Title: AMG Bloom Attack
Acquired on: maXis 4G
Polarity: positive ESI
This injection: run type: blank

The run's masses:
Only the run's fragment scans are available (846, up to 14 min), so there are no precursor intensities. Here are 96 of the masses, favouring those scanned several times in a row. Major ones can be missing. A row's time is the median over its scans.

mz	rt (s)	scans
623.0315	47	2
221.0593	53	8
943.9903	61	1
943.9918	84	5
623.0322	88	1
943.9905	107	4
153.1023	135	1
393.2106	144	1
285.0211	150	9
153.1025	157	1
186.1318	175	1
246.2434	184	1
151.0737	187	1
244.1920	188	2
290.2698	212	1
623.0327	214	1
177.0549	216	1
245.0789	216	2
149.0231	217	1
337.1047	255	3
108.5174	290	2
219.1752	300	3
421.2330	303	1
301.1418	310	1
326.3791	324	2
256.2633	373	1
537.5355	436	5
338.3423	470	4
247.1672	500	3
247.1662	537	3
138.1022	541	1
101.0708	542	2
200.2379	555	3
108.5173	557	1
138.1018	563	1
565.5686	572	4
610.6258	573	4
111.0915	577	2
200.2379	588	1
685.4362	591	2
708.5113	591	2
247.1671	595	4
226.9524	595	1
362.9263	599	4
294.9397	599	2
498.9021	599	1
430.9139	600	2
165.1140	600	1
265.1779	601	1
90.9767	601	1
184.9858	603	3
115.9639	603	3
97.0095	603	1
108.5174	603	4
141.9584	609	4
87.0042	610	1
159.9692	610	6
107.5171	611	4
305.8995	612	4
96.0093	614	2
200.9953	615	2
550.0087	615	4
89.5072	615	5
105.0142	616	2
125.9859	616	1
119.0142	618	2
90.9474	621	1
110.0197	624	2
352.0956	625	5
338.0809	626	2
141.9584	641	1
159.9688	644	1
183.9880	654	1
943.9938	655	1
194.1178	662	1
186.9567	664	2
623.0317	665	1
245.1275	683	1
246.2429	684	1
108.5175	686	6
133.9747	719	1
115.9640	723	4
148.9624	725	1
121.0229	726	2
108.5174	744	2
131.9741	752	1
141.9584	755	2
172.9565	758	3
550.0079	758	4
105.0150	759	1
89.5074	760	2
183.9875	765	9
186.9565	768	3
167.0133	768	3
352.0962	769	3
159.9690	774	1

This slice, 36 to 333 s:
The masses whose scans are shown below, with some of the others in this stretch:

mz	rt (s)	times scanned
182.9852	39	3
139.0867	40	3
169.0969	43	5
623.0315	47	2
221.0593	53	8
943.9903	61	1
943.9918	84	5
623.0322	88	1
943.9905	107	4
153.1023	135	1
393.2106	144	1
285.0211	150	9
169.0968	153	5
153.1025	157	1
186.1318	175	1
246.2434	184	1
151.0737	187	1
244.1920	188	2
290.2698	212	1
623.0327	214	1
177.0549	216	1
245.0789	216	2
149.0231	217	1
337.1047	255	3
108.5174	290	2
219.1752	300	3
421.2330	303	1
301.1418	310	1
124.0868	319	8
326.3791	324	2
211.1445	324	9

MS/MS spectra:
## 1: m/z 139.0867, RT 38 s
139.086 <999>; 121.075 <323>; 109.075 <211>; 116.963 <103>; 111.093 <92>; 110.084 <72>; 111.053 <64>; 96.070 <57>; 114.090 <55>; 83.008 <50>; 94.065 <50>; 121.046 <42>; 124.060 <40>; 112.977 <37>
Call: Ion C7H11N2O+, likely [M+H]+ of C7H10N2O; structure open. (p = 0.89).
Assigned peaks:
  94.065 = C6H8N+ loss of CH3NO
  109.075 = C6H9N2+ loss of CH2O
  111.093 = C6H11N2+ loss of CO
  121.075 = C7H9N2+ loss of H2O
  139.086 = C7H11N2O+ (precursor)

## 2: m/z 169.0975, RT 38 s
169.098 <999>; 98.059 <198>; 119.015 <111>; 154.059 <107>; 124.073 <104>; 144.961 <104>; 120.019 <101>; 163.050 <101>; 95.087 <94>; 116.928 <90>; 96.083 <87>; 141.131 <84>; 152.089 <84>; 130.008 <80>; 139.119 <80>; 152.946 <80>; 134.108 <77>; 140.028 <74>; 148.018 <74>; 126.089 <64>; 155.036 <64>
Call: Best ion formula, uncertain: C8H13N2O2+.

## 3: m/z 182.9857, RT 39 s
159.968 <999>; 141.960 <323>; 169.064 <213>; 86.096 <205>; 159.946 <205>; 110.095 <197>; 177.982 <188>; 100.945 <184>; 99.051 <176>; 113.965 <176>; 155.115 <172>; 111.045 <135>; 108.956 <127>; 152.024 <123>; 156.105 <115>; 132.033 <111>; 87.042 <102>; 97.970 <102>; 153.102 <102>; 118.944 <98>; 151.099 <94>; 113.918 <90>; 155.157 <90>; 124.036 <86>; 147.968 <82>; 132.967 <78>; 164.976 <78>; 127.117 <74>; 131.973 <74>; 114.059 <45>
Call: Likely inorganic or metal-containing ion. A better scan would help confirm this. (p = 0.78)

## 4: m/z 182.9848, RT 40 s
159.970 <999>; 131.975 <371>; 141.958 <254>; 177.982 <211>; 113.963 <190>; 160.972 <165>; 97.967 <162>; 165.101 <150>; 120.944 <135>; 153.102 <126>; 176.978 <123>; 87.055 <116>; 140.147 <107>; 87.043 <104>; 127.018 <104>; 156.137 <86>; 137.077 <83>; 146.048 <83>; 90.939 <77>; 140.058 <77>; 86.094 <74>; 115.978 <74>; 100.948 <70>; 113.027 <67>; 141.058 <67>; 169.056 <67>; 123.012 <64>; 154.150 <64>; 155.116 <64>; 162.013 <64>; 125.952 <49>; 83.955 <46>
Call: Likely inorganic or metal-containing ion. A better scan would help confirm this. (p = 0.78)

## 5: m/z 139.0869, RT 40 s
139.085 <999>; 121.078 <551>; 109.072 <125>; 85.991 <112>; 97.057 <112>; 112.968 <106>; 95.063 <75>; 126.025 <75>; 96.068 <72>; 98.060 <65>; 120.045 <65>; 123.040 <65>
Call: Best ion formula, uncertain: C7H11N2O+.

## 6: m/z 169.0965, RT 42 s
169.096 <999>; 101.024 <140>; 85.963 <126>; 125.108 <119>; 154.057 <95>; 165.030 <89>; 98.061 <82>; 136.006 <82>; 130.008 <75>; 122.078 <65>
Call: Best ion formula, uncertain: C8H13N2O2+. A better scan would help confirm this.

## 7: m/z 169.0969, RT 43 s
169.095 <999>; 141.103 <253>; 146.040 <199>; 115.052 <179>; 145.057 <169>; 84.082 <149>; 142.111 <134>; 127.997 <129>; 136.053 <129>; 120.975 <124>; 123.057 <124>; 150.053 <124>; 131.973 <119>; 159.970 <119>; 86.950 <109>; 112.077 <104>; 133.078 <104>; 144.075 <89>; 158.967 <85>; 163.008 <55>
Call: Precursor loses CO to 141.103. Formula: undetermined. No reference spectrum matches.

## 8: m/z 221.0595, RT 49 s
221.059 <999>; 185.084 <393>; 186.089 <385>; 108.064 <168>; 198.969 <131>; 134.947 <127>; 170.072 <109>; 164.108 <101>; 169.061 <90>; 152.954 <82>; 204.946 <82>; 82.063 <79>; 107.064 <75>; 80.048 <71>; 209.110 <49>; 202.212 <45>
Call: Ion formula C10H10ClN4+; adduct and structure open. A better scan would help confirm this.

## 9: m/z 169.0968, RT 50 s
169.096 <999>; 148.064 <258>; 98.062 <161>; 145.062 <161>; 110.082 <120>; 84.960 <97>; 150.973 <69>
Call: Best ion formula, uncertain: C8H13N2O2+. A better scan would help confirm this.

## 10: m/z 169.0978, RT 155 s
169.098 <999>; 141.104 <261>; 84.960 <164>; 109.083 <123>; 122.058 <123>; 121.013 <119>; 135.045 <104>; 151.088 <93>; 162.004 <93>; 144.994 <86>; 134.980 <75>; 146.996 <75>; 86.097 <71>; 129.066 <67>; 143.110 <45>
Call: Best ion formula, uncertain: C8H13N2O2+. May be an in-source fragment.

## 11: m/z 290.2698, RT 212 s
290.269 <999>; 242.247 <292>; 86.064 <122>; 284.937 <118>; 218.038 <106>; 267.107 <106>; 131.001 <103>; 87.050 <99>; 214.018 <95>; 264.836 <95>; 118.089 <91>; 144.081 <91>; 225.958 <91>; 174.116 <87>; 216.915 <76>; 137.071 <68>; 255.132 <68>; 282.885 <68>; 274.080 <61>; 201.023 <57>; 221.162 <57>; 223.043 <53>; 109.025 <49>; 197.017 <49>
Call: Best ion formula, uncertain: C16H36NO3+. A better scan would help confirm this.

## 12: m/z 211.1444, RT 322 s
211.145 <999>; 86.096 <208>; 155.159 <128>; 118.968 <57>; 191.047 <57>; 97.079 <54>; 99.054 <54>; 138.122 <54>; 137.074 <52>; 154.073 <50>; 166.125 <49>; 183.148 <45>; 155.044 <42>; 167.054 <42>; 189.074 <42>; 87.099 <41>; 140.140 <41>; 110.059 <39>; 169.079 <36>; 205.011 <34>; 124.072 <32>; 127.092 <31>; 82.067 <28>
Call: Best ion formula, uncertain: C11H19N2O2+.

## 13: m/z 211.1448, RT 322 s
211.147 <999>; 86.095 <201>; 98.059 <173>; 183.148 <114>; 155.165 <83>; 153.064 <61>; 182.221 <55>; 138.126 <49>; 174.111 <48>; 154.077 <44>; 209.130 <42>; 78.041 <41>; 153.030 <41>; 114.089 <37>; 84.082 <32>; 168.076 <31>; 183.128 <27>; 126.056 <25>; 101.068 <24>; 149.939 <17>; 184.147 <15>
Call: Precursor loses CO to 183.148. Formula candidates: C11H19N2O2+, score 0.42. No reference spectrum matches.

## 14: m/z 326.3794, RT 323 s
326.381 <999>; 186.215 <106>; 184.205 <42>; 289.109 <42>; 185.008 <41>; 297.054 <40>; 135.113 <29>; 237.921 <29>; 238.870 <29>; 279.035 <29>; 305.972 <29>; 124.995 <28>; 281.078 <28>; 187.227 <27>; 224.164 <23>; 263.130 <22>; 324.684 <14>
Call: Best ion formula, uncertain: C22H48N+.

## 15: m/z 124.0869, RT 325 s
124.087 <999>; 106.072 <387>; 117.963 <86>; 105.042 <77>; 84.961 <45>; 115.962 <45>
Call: Ion formula C6H10N3+; adduct and structure open. A better scan would help confirm this.

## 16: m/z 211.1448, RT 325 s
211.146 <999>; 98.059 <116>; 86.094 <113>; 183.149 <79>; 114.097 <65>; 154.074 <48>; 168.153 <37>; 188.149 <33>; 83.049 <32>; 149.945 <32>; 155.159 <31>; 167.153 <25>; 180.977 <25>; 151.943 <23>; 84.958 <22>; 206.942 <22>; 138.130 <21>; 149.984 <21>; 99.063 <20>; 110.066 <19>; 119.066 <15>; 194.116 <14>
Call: Ion C11H19N2O2+, likely [M+H]+ of C11H18N2O2; structure open.

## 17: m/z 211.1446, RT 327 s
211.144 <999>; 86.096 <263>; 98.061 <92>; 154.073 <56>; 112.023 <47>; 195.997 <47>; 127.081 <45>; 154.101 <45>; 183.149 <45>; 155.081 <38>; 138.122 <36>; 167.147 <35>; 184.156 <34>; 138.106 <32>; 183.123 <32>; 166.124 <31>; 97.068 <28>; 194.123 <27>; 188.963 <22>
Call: Ion C11H19N2O2+, likely [M+H]+ of C11H18N2O2; structure open. (p = 0.75).
Assigned peaks:
  86.096 = C5H12N+ loss of C6H7NO2
  98.061 = C5H8NO+ loss of C6H11NO
  155.081 = C7H11N2O2+ loss of C4H8
  166.124 = C10H16NO+ loss of CH3NO
  183.149 = C10H19N2O+ loss of CO
  211.144 = C11H19N2O2+ (precursor)
Possible structures for C11H18N2O2 [M+H]+ (probability):
  Cyclo(proline-leucine), CC(C)CC1NC(=O)C2CCCN2C1=O, p=17%
  CCCCC1NC(=O)C2CCCN2C1=O, p=6%
  not listed, p=77%

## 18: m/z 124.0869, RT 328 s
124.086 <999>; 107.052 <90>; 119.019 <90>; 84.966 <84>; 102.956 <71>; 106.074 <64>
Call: Best ion formula, uncertain: C6H10N3+. A better scan would help confirm this.

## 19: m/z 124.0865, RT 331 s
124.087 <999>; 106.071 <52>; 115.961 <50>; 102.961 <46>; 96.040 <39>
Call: Ion formula C6H10N3+; adduct and structure open. A better scan would help confirm this.

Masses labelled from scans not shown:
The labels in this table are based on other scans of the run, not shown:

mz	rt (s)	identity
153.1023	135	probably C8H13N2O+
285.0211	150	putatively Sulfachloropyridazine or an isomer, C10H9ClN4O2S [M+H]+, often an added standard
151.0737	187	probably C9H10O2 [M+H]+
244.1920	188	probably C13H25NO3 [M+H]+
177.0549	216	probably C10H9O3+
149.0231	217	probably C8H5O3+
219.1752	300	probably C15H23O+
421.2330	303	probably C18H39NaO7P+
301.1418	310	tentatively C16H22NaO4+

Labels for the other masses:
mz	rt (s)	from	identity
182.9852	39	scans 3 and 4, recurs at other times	probably an inorganic or metal-containing ion (perhaps background, or a peak's tail)
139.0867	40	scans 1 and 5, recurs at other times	probably C7H10N2O [M+H]+ (perhaps background, or a peak's tail)
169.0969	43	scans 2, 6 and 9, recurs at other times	tentatively C8H13N2O2+ (perhaps background, or a peak's tail)
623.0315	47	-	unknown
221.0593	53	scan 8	probably C10H10ClN4+
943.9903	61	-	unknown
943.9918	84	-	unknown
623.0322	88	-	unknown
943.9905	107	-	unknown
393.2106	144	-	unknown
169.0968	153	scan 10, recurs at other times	tentatively C8H13N2O2+ (perhaps background, or a peak's tail)
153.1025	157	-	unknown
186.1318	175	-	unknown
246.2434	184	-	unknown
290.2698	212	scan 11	tentatively C16H36NO3+
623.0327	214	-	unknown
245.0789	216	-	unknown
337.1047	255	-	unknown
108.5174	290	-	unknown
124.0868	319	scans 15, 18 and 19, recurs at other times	probably C6H10N3+ (perhaps background, or a peak's tail)
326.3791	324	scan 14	tentatively C22H48N+
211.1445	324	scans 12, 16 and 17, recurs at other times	probably C11H18N2O2 [M+H]+ (perhaps background, or a peak's tail)